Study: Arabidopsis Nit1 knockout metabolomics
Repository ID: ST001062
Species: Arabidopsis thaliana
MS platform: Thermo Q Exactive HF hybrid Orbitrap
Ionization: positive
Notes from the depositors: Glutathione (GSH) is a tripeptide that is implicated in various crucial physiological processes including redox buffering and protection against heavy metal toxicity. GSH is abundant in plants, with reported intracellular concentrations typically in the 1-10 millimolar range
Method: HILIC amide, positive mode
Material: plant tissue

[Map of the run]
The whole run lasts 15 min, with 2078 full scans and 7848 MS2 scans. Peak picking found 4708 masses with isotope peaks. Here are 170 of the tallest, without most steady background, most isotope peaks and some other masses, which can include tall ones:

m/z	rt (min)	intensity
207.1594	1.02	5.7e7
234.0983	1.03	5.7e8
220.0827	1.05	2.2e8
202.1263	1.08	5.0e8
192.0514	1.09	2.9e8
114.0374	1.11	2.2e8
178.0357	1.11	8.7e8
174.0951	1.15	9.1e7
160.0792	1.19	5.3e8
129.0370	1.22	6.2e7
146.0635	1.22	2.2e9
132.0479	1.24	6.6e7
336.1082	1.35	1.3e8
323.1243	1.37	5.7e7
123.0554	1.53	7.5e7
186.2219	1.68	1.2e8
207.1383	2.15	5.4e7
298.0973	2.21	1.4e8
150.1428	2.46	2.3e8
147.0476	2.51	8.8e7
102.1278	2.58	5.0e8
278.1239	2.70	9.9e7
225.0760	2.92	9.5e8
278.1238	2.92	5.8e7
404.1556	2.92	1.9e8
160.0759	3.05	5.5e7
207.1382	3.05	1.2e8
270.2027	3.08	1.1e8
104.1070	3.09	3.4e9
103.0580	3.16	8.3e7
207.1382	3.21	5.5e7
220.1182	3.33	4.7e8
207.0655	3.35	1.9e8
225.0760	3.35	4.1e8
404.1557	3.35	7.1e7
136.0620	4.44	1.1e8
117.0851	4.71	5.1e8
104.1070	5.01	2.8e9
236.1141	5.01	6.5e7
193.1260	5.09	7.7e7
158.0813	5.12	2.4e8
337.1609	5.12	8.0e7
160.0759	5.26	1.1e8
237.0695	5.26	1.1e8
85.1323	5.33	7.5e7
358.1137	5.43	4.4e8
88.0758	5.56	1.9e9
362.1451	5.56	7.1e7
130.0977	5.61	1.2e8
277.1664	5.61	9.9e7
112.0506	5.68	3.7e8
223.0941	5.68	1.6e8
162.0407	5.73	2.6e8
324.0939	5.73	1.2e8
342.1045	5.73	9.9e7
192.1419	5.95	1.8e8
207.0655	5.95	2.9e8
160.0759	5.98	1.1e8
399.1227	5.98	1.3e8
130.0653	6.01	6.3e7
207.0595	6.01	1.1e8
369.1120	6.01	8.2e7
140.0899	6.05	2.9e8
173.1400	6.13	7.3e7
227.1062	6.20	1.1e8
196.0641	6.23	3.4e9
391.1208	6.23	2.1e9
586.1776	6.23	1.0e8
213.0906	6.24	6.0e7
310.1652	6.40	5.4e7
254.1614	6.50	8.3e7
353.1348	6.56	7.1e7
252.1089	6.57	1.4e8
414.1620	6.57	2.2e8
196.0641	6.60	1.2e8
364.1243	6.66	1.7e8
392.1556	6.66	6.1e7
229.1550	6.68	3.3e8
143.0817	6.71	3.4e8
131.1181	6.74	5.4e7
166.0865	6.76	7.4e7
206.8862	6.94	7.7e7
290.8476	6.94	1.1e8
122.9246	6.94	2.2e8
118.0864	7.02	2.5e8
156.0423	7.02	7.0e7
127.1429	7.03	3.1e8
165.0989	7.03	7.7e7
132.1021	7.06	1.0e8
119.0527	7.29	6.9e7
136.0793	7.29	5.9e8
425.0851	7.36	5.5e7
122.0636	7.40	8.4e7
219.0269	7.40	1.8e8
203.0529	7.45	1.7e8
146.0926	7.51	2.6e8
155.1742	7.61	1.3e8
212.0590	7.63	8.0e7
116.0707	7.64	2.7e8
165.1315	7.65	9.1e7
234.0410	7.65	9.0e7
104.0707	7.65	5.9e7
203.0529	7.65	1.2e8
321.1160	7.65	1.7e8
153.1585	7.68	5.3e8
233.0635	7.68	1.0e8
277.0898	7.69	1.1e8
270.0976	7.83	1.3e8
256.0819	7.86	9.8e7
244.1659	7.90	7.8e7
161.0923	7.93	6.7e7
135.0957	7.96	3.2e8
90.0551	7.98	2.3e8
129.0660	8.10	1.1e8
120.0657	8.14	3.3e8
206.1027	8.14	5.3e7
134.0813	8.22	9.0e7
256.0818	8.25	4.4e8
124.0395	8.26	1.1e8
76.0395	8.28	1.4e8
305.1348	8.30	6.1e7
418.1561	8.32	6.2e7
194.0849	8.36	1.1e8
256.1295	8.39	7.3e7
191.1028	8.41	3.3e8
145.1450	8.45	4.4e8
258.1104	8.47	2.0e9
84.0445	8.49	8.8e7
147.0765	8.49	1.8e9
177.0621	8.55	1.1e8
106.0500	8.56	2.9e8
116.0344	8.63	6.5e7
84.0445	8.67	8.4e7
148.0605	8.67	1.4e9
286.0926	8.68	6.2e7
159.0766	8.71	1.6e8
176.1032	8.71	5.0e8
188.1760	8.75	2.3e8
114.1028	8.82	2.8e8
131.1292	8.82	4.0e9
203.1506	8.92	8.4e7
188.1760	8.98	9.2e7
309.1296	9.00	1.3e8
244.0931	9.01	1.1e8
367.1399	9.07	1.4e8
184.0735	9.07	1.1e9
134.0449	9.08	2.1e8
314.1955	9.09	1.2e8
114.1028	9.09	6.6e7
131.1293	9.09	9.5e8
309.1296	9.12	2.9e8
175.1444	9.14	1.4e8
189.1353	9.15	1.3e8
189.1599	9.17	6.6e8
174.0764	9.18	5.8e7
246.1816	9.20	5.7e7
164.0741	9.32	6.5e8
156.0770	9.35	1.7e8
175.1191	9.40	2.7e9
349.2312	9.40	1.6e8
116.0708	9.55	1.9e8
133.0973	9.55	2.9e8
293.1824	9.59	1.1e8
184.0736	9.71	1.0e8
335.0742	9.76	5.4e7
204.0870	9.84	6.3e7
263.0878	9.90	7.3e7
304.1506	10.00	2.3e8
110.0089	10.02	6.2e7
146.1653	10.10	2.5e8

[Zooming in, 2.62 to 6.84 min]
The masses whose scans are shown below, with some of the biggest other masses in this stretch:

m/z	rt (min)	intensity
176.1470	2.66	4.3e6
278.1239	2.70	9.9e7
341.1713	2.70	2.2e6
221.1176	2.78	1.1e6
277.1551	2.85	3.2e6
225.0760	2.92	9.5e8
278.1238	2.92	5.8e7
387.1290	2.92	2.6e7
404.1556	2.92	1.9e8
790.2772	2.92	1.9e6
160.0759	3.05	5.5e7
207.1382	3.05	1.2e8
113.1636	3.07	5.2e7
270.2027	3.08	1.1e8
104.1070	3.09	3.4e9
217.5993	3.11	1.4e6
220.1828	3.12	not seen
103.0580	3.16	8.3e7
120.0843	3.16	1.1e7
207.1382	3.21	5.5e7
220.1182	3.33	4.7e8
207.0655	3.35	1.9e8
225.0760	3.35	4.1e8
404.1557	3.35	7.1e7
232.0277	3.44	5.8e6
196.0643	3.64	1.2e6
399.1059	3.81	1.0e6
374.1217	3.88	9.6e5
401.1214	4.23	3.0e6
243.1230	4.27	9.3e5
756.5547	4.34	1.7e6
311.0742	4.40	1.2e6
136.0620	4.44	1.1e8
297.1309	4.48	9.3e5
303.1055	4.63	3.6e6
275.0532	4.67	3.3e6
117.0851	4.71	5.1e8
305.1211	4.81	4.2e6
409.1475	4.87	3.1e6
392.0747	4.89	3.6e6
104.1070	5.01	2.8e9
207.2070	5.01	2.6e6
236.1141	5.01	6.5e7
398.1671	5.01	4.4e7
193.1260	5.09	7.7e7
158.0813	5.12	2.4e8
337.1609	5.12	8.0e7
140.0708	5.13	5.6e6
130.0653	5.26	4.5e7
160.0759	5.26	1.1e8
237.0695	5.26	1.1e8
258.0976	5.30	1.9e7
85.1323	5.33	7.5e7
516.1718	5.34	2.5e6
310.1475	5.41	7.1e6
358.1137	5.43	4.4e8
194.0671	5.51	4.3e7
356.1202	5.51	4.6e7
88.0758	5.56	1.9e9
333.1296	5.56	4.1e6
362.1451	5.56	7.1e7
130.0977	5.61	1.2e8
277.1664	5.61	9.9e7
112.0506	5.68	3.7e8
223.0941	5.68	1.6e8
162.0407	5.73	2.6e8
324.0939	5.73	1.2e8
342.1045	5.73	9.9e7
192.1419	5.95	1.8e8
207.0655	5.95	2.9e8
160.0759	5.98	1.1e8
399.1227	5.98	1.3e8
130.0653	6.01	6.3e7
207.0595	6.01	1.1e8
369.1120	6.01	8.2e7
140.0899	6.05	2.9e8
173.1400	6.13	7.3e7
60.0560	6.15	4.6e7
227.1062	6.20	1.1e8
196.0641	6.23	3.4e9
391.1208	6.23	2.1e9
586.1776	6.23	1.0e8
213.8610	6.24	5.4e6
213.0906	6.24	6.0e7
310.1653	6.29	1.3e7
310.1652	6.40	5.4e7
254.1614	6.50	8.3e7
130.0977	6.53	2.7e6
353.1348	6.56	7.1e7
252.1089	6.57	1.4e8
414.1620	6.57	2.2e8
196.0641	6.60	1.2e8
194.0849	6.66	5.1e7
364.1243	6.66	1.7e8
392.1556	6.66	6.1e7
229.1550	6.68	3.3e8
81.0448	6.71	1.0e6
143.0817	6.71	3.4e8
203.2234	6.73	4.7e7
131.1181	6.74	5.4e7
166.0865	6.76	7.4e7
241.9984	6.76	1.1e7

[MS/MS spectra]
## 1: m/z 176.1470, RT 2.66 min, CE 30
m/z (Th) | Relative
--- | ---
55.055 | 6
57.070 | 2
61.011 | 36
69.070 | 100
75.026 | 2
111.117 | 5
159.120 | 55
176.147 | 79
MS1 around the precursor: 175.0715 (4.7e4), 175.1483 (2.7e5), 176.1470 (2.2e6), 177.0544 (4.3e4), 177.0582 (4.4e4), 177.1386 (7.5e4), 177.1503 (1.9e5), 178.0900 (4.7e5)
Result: Composition C9H22NS+; not identified further. Estimated probability 1.00.
Peaks:
55.055: C4H7+
61.011: C2H5S+
69.070: C5H9+
111.117: C8H15+
159.120: C9H19S+ (NH3 lost)
176.147: C9H22NS+ (precursor)

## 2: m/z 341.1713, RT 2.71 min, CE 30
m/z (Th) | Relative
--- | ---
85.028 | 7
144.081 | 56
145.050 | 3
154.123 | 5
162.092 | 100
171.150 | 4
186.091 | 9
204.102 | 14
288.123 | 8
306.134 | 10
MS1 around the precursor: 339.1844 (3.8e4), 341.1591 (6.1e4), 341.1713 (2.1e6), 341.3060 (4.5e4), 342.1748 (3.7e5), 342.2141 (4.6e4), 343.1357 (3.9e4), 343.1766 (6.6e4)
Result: Likely formula C16H21NO6 ([M+NH4]+, ion C16H25N2O6+). Estimated probability 0.99. Likely class: Nucleoside and nucleotide analogues.
Peaks:
85.028: C4H5O2+
144.081: C10H10N+
154.123: C9H16NO+
162.092: C10H12NO+
171.150: C9H19N2O+
186.091: C12H12NO+
204.102: C12H14NO2+
288.123: C16H18NO4+ (2 H2O + NH3 lost)
306.134: C16H20NO5+ (H2O + NH3 lost)
Possible structures for C16H21NO6 [M+NH4]+ (probability):
OCCc1cn(C2OC(CO)C(O)C(O)C2O)c2ccccc12 (in silico), p=15%
OCC1OC(OCCc2c[nH]c3ccccc23)C(O)C(O)C1O, p=11%
other, p=74%

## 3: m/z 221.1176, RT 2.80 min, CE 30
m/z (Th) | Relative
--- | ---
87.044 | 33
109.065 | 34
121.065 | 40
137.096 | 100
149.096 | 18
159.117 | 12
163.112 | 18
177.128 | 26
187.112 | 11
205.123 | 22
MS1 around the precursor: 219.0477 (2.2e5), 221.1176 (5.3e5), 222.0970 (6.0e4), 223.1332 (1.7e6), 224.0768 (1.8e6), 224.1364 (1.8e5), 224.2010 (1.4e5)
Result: Composition C13H17O3+; not identified further. Estimated probability 0.96.
Peaks:
87.044: C4H7O2+
109.065: C7H9O+
121.065: C8H9O+
137.096: C9H13O+ (C4H4O2 lost)
149.096: C10H13O+ (C3H4O2 lost)
159.117: C12H15+ (CH2O3 lost)
163.112: C11H15O+ (C2H2O2 lost)
177.128: C12H17O+ (CO2 lost)

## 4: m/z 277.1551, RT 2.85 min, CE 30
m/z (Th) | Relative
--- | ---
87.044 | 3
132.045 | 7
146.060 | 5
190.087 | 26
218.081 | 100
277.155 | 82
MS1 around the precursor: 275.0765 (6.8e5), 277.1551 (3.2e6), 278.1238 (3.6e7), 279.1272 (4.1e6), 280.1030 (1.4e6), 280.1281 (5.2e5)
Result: Likely formula C15H21N2O3 ([M]+, ion C15H21N2O3+). Estimated probability 0.70.
Peaks:
132.045: C8H6NO+
146.060: C9H8NO+
190.087: C11H12NO2+ (C4H9NO lost)
218.081: C12H12NO3+ (C3H9N lost)
277.155: C15H21N2O3+ (precursor)
Possible structures for C15H21N2O3 [M]+ (probability):
C[N+](C)(C)CCOC(=O)CC1C(=O)Nc2ccccc21 (in silico), p=13%
other, p=87%

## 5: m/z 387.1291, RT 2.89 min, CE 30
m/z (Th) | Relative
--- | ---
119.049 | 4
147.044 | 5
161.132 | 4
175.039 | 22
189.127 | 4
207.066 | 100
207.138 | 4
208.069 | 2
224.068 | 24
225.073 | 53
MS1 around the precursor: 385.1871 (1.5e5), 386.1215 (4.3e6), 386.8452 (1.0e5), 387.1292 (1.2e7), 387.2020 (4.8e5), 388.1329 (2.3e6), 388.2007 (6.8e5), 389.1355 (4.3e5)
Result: [M+H]+ of C17H22O10; a weak lead is Sinapoylhexoside, COc1cc(C=CC(=O)OC2OC(CO)C(O)C(O)C2O)cc(OC)c1O or something close to it. Estimated probability 0.68.
Peaks:
147.044: C9H7O2+
161.132: C12H17+
175.039: C10H7O3+
189.127: C13H17O+
207.066: C11H11O4+
224.068: C11H12O5+•
Possible structures for C17H22O10 [M+H]+ (probability):
Sinapoylhexoside, COc1cc(C=CC(=O)OC2OC(CO)C(O)C(O)C2O)cc(OC)c1O, p=25%
Sinapic acid O-glucoside, COc1cc(C=CC(=O)O)cc(OC)c1OC1OC(CO)C(O)C(O)C1O, p=5%
other, p=70%

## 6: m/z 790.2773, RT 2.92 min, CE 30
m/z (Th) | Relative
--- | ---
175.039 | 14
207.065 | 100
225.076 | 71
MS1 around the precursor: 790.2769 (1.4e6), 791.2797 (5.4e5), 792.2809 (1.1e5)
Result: Appears at about the same time as scan 5, and the two masses fit one molecule, C17H22O10, as [M+H]+ there and [2M+NH4]+ here. The ion is then C34H48NO20+.
Peaks:
175.039: C10H7O3+
207.065: C11H11O4+
225.076: C11H13O5+

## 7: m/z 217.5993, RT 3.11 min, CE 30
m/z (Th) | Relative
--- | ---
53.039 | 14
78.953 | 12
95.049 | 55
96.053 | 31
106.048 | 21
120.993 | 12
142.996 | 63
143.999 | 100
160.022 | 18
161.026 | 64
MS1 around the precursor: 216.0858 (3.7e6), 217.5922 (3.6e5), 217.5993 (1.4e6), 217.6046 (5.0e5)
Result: No confident match or formula.

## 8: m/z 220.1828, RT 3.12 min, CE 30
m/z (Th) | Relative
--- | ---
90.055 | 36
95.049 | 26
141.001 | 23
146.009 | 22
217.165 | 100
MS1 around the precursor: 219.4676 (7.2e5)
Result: No annotation.

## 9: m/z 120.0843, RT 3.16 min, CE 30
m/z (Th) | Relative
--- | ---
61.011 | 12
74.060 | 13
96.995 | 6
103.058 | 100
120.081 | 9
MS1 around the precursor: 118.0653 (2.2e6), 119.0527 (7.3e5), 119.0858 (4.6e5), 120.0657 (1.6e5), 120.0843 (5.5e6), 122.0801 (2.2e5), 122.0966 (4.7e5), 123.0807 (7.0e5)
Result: Composition C5H14NS+; not identified further. Estimated probability 1.00.
Peaks:
61.011: C2H5S+ (C3H9N lost)
103.058: C5H11S+ (NH3 lost)

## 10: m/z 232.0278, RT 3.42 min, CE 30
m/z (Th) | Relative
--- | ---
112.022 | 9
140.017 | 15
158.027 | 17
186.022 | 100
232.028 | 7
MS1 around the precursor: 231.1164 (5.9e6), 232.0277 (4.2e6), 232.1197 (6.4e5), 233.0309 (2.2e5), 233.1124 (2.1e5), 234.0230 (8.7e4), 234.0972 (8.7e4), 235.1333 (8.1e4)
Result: Likely formula C8H9NO5S ([M+H]+, ion C8H10NO5S+). Estimated probability 0.99. Likely class: Carboxylic acids and derivatives.
Peaks:
112.022: C5H6NS+
140.017: C6H6NOS+ (C2H4O4 lost)
158.027: C6H8NO2S+ (C2H2O3 lost)
186.022: C7H8NO3S+ (CH2O2 lost)
232.028: C8H10NO5S+ (precursor)
Possible structures for C8H9NO5S [M+H]+ (probability):
O=C(O)C1CSC2(C(=O)O)CCC(=O)N12, p=38%
other, p=62%

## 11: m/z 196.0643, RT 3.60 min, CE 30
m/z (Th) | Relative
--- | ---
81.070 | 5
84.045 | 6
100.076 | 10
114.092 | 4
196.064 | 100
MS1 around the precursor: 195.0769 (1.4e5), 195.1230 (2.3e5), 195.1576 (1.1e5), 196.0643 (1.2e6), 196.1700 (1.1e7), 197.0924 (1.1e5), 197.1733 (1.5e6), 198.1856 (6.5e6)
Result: [M+H]+ of C6H13NO4S; best candidate, uncertain: MES, O=S(=O)(O)CCN1CCOCC1. Estimated probability 0.57. The spectrum may be mixed.
Peaks:
81.070: C6H9+
84.045: C4H6NO+
100.076: C5H10NO+ (CH4O3S lost)
114.092: C6H12NO+ (H2O3S lost)
196.064: C6H14NO4S+ (precursor)
Possible structures for C6H13NO4S [M+H]+ (probability):
MES, O=S(=O)(O)CCN1CCOCC1, p=57%
CC(=O)CN(C)CCS(=O)(=O)O, p=7%
other, p=36%

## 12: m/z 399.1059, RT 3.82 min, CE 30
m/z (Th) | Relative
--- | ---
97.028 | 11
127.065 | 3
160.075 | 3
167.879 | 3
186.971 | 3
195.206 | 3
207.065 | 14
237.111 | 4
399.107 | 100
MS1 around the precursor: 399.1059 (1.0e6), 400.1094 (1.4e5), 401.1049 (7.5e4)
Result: Likely formula C16H24O9 ([M+K]+, ion C16H24KO9+). This ion alone may not settle the call. Estimated probability 0.90.
Peaks:
97.028: C5H5O2+
207.065: C11H11O4+
399.107: C16H24KO9+ (precursor)

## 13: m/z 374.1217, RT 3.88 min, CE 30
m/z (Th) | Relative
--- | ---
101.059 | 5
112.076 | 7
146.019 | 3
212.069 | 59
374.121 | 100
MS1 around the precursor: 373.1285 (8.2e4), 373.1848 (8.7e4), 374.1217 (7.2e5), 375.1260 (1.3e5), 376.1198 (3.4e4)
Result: Likely formula C14H25NO8 ([M+K]+, ion C14H25KNO8+). Estimated probability 0.92. Likely class: Carboxylic acids and derivatives. This ion alone may not settle the call.
Peaks:
101.059: C5H9O2+
112.076: C6H10NO+
212.069: C8H15KNO3+
374.121: C14H25KNO8+ (precursor)

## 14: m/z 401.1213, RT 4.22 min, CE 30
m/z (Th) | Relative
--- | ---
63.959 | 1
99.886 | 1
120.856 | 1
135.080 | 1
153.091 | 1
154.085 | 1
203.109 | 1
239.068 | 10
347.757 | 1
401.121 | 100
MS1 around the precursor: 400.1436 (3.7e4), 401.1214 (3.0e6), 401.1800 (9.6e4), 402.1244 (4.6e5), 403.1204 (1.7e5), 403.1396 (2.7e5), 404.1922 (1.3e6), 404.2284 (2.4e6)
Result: Likely formula C16H26O9 ([M+K]+, ion C16H26KO9+). This ion alone may not settle the call. Estimated probability 0.92.
Peaks:
135.080: C9H11O+
153.091: C9H13O2+
239.068: C10H16KO4+
401.121: C16H26KO9+ (precursor)

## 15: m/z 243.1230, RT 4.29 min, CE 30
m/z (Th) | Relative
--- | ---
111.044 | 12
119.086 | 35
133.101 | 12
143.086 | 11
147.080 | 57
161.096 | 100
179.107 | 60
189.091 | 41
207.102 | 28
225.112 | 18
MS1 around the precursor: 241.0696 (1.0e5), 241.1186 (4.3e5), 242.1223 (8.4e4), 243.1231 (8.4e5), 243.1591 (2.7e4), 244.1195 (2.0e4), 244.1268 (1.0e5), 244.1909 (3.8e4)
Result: Likely formula C12H18O5 ([M+H]+, ion C12H19O5+). Estimated probability 0.87.
Peaks:
111.044: C6H7O2+
119.086: C9H11+
133.101: C10H13+
143.086: C11H11+
147.080: C10H11O+
161.096: C11H13O+
179.107: C11H15O2+ (CH2O2 + H2O lost)
189.091: C12H13O2+ (3 H2O lost)
207.102: C12H15O3+ (2 H2O lost)
225.112: C12H17O4+ (H2O lost)

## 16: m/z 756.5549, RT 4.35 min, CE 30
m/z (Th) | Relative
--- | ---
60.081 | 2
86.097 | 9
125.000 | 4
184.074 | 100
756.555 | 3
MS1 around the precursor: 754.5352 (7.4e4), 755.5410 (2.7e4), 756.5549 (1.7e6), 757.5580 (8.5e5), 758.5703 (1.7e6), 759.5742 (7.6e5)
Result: Level 3: PC 34:3 | C42H78NO8P | [M+H]+. Sum composition; the individual chains are not resolved.
Peaks:
86.097: C5H12N+
125.000: C2H6O4P+
184.074: C5H15NO4P+
756.555: C42H79NO8P+ (precursor)

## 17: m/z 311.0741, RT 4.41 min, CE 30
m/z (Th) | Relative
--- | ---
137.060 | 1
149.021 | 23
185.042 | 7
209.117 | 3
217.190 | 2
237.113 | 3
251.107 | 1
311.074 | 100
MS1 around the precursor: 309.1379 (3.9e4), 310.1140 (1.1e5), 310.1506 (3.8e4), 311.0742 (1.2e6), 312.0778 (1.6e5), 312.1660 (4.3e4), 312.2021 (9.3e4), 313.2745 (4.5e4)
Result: Likely formula C12H16O8 ([M+Na]+, ion C12H16NaO8+). Estimated probability 0.99.
Peaks:
149.021: C6H6NaO3+
185.042: C6H10NaO5+
311.074: C12H16NaO8+ (precursor)
Possible structures for C12H16O8 [M+Na]+ (probability):
Cc1occc(=O)c1OC1OC(CO)C(O)C(O)C1O, p=19%
Glucosylisomaltol, CC(=O)c1occc1OC1OC(CO)C(O)C(O)C1O, p=5%
other, p=76%

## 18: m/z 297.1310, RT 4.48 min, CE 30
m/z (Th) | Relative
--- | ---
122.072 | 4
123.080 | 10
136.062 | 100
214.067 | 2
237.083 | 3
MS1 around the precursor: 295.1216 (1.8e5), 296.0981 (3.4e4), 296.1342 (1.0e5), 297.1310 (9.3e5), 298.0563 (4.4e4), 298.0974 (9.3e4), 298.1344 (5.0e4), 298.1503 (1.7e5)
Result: By mass alone: 136.062 C5H6N5+. Possible markers: 136.062 (protonated adenine). Tentative formulas, best first: C11H17N6O4+ 0.58. If right, neutral C11H16N6O4, [M+H]+.

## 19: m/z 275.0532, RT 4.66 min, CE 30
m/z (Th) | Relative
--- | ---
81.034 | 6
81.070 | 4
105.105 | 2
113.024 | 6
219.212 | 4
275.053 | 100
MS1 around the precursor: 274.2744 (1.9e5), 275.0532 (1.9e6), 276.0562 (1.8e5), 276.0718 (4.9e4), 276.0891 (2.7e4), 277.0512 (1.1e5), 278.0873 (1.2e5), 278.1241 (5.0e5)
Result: Likely formula C9H16O7 ([M+K]+, ion C9H16KO7+). This ion alone may not settle the call. Estimated probability 0.92.
Peaks:
81.034: C5H5O+
81.070: C6H9+
113.024: C5H5O3+
275.053: C9H16KO7+ (precursor)

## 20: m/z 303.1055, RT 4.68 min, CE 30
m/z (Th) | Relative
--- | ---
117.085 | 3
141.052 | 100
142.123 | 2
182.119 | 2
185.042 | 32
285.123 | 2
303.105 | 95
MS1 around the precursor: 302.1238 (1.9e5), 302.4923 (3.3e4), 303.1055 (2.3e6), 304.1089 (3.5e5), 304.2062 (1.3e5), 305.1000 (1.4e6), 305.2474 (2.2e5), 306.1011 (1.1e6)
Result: Likely formula C11H20O8 ([M+Na]+, ion C11H20NaO8+). Estimated probability 0.99.
Peaks:
141.052: C5H10NaO3+
185.042: C6H10NaO5+
303.105: C11H20NaO8+ (precursor)

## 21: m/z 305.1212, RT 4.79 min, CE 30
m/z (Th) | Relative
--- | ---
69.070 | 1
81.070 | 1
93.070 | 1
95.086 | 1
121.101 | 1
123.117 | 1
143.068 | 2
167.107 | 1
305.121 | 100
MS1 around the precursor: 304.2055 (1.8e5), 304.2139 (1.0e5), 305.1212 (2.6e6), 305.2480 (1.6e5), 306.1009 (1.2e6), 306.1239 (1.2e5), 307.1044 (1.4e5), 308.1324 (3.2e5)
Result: Likely formula C11H22O8 ([M+Na]+, ion C11H22NaO8+). Estimated probability 0.98.
Peaks:
69.070: C5H9+
81.070: C6H9+
93.070: C7H9+
95.086: C7H11+
121.101: C9H13+
123.117: C9H15+
143.068: C5H12NaO3+
167.107: C10H15O2+
305.121: C11H22NaO8+ (precursor)

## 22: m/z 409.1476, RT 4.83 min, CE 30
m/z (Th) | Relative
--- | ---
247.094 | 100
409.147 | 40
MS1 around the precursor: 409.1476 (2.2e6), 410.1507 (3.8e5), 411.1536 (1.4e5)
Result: Likely formula C18H26O9 ([M+Na]+, ion C18H26NaO9+). Estimated probability 0.99.
Peaks:
247.094: C12H16NaO4+
409.147: C18H26NaO9+ (precursor)

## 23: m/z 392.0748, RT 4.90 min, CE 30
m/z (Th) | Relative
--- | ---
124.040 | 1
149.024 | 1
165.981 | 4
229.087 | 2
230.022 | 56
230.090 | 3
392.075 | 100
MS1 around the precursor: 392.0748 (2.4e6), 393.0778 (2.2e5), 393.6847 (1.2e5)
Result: Likely formula C16H19NO8 ([M+K]+, ion C16H19KNO8+). This ion alone may not settle the call. Estimated probability 0.92.
Peaks:
230.022: C10H9KNO3+
392.075: C16H19KNO8+ (precursor)

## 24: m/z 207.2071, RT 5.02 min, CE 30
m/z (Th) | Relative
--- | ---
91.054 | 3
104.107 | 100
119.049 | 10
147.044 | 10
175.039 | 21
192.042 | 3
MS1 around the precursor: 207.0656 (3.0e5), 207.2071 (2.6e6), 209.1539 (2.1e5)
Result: Composition C10H27N2O2+; not identified further. Estimated probability 0.98.
Peaks:
104.107: C5H14NO+

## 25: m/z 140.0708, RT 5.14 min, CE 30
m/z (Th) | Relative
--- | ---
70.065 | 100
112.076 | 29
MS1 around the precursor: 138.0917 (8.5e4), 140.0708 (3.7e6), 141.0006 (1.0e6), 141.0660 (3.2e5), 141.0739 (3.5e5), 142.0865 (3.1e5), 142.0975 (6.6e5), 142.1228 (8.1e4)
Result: Composition C7H10NO2+; not identified further. Estimated probability 1.00. Likely class: Carboxylic acids and derivatives. May be an in-source fragment.
Peaks:
70.065: C4H8N+ (C3H2O2 lost)
112.076: C6H10NO+ (CO lost)

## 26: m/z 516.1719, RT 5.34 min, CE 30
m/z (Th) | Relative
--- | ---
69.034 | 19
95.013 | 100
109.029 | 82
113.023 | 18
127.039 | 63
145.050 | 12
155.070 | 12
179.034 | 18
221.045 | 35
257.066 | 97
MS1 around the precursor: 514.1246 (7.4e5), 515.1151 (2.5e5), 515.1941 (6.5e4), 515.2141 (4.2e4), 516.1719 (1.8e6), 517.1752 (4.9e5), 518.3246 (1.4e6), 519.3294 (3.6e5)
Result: Likely formula C22H26O13 ([M+NH4]+, ion C22H30NO13+). Estimated probability 0.99. Likely class: Organooxygen compounds.
Peaks:
69.034: C4H5O+
95.013: C5H3O2+
109.029: C6H5O2+
113.023: C5H5O3+
127.039: C6H7O3+
145.050: C6H9O4+
155.070: C8H11O3+
179.034: C9H7O4+
221.045: C11H9O5+
257.066: C11H13O7+

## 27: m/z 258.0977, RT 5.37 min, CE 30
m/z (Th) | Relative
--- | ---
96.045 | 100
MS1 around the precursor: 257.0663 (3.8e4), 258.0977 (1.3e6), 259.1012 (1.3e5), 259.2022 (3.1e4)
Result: Composition C11H16NO6+; not identified further. Estimated probability 0.90.
Peaks:
96.045: C5H6NO+

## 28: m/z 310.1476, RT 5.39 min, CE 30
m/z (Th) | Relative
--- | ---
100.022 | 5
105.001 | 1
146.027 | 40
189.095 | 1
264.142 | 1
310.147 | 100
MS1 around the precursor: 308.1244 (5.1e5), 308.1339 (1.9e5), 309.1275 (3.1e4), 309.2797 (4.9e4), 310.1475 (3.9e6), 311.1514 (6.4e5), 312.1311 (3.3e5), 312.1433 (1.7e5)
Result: Likely formula C16H23NO3S ([M+H]+, ion C16H24NO3S+). Estimated probability 0.98. Likely class: Carboxylic acids and derivatives.
Peaks:
100.022: C4H6NS+
146.027: C5H8NO2S+
310.147: C16H24NO3S+ (precursor)
Possible structures for C16H23NO3S [M+H]+ (probability):
CCC(C)(C)c1ccc(OCC2NC(C(=O)O)CS2)cc1, p=16%
Cc1ccc(C(C)(C)C)c(OCC2NC(C(=O)O)CS2)c1, p=4%
other, p=80%

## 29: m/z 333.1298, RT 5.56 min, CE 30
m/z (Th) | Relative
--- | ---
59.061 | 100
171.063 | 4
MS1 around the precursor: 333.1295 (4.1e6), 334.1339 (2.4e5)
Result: By mass alone: 59.061 C2H7N2+. Tentative formulas, best first: C13H21N2O8+ 0.80. If right, neutral C13H20N2O8, [M+H]+.

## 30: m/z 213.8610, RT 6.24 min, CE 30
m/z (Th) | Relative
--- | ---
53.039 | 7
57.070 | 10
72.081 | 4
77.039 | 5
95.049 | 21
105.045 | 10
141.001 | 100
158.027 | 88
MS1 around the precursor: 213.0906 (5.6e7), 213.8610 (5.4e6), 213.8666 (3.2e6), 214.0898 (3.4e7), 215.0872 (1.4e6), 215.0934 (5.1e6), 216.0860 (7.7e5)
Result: No confident match or formula. The spectrum may be mixed.

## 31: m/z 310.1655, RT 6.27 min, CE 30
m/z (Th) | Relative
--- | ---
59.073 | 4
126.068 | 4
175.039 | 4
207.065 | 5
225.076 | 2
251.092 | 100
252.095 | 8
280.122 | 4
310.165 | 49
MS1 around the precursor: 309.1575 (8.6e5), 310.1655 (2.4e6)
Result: Reads as multiply charged ion. This ion alone may not settle the call. Estimated probability 0.90.

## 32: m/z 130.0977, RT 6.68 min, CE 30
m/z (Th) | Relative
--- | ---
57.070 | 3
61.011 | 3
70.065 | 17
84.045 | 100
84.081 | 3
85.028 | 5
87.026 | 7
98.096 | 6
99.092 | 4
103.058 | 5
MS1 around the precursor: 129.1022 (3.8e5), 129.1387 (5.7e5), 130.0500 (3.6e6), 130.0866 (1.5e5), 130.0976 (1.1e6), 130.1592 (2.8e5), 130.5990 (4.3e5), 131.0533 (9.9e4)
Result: Likely formula C5H11N3O ([M+H]+, ion C5H12N3O+). Estimated probability 0.73. The spectrum may be mixed.
Peaks:
70.065: C4H8N+ (CH4N2O lost)
84.045: C4H6NO+ (CH6N2 lost)

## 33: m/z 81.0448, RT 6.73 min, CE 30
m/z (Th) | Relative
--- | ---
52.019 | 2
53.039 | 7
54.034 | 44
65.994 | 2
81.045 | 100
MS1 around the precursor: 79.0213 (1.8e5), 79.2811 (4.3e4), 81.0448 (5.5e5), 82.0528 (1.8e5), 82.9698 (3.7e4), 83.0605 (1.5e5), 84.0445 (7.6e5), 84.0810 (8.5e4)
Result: Likely formula C4H4N2 ([M+H]+, ion C4H5N2+). Estimated probability 0.86.
Peaks:
52.019: C3H2N+ (CH3N lost)
54.034: C3H4N+ (HCN lost)
81.045: C4H5N2+ (precursor)
Possible structures for C4H4N2 [M+H]+ (probability):
Pyridazine, c1ccnnc1, p=25%
Pyrazine, c1cnccn1, p=10%
other, p=65%

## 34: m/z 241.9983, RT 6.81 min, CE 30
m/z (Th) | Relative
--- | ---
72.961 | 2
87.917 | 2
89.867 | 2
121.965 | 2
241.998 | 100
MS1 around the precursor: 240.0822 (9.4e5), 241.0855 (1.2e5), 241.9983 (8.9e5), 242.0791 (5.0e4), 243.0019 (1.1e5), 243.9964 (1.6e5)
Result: Reads as inorganic or metal-containing ion. Estimated probability 0.65.

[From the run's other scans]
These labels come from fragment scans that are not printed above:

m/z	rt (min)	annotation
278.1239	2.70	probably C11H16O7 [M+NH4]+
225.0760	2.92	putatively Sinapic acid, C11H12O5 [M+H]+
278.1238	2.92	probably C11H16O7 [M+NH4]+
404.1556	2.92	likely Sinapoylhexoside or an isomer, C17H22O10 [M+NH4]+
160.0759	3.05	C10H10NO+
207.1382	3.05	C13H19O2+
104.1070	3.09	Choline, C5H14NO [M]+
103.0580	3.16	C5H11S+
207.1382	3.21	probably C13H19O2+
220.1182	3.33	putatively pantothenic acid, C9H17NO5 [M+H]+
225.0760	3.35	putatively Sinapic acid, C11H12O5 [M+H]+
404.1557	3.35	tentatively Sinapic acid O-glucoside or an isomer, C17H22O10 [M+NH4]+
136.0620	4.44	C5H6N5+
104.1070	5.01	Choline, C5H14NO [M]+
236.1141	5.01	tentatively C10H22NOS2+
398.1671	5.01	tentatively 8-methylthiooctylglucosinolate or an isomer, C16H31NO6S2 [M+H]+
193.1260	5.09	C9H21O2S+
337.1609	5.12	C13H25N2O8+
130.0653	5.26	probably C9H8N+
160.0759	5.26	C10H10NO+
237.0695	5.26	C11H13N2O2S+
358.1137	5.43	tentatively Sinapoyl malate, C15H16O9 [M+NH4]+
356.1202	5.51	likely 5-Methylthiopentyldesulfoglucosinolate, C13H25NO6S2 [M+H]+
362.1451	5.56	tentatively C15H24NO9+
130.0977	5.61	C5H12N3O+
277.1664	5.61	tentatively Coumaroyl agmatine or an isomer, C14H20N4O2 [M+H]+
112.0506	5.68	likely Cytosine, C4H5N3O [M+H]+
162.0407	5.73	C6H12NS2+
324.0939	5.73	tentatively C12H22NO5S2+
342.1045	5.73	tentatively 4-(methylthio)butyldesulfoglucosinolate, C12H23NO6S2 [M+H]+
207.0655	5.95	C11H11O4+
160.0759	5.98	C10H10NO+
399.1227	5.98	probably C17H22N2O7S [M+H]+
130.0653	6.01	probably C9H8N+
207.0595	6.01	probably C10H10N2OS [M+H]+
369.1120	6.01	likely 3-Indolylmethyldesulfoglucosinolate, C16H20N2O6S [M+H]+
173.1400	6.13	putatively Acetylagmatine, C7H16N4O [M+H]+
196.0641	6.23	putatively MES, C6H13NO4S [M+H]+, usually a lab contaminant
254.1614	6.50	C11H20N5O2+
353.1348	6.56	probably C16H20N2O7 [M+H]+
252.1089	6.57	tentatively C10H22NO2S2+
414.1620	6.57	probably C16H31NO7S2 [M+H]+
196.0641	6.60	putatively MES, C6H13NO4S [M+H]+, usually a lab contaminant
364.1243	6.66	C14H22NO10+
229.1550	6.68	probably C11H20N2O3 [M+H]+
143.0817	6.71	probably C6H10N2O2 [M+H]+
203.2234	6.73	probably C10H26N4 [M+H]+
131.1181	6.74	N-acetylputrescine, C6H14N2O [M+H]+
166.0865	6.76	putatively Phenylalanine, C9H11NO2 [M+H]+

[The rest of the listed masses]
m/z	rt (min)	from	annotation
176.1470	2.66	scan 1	C9H22NS+
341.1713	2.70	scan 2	probably C16H21NO6 [M+NH4]+
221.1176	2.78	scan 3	C13H17O3+
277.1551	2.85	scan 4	probably C15H21N2O3 [M]+
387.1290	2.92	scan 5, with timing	probably [M+H]+ of the molecule that gives 404.1556 (likely Sinapoylhexoside or an isomer)
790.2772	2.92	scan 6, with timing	probably [2M+NH4]+ of the molecule that gives 404.1556 (likely Sinapoylhexoside or an isomer)
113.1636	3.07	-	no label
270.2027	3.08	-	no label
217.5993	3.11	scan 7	no label
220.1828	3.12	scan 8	no label
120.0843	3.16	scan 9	C5H14NS+
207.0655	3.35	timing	probably [M+H-H2O]+ of the molecule that gives 225.0760 (putatively Sinapic acid)
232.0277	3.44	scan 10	probably C8H9NO5S [M+H]+
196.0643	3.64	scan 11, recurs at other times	tentatively MES, C6H13NO4S [M+H]+ (the spectrum may be mixed), usually a lab contaminant (perhaps background, or a peak's tail)
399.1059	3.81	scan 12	probably C16H24O9 [M+K]+
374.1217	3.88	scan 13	probably C14H25NO8 [M+K]+
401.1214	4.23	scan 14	probably C16H26O9 [M+K]+
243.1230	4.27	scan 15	probably C12H18O5 [M+H]+
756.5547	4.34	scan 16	PC 34:3, C42H78NO8P [M+H]+
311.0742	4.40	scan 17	probably C12H16O8 [M+Na]+
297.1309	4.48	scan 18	no label
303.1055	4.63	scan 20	probably C11H20O8 [M+Na]+
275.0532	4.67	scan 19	probably C9H16O7 [M+K]+
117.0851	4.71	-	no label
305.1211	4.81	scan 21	probably C11H22O8 [M+Na]+
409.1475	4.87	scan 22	probably C18H26O9 [M+Na]+
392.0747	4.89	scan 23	probably C16H19NO8 [M+K]+
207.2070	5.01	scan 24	C10H27N2O2+
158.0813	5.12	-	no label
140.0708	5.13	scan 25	C7H10NO2+
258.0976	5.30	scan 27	C11H16NO6+
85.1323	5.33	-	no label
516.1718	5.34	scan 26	probably C22H26O13 [M+NH4]+
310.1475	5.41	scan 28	probably C16H23NO3S [M+H]+
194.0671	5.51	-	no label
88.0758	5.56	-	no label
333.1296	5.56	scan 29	no label
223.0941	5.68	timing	probably [2M+H]+ of the molecule that gives 112.0506 (likely Cytosine)
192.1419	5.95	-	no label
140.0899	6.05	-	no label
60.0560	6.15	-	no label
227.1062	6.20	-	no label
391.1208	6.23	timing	probably [2M+H]+ of the molecule that gives 196.0641 (putatively MES), usually a lab contaminant
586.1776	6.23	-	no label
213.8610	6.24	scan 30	no label
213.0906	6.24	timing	probably [M+NH4]+ of the molecule that gives 196.0641 (putatively MES), usually a lab contaminant
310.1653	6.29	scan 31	probably a multiply charged ion
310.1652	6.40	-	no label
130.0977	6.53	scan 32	probably C5H11N3O [M+H]+ (the spectrum may be mixed)
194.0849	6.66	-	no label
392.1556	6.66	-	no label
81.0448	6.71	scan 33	probably C4H4N2 [M+H]+
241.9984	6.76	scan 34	probably an inorganic or metal-containing ion

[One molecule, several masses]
- At 2.92 min, 3 masses probably come from one molecule, likely Sinapoylhexoside or an isomer (C17H22O10): 404.1556 [M+NH4]+, 387.1290 [M+H]+ and 790.2772 [2M+NH4]+.
- At 3.35 min, 2 masses probably come from one molecule, putatively Sinapic acid (C11H12O5): 225.0760 [M+H]+ and 207.0655 [M+H-H2O]+.
- At 5.68 min, 2 masses probably come from one molecule, likely Cytosine (C4H5N3O): 112.0506 [M+H]+ and 223.0941 [2M+H]+.
- At 6.23 min, 3 masses probably come from one molecule, putatively MES (C6H13NO4S), usually a lab contaminant: 196.0641 [M+H]+, 213.0906 [M+NH4]+ and 391.1208 [2M+H]+.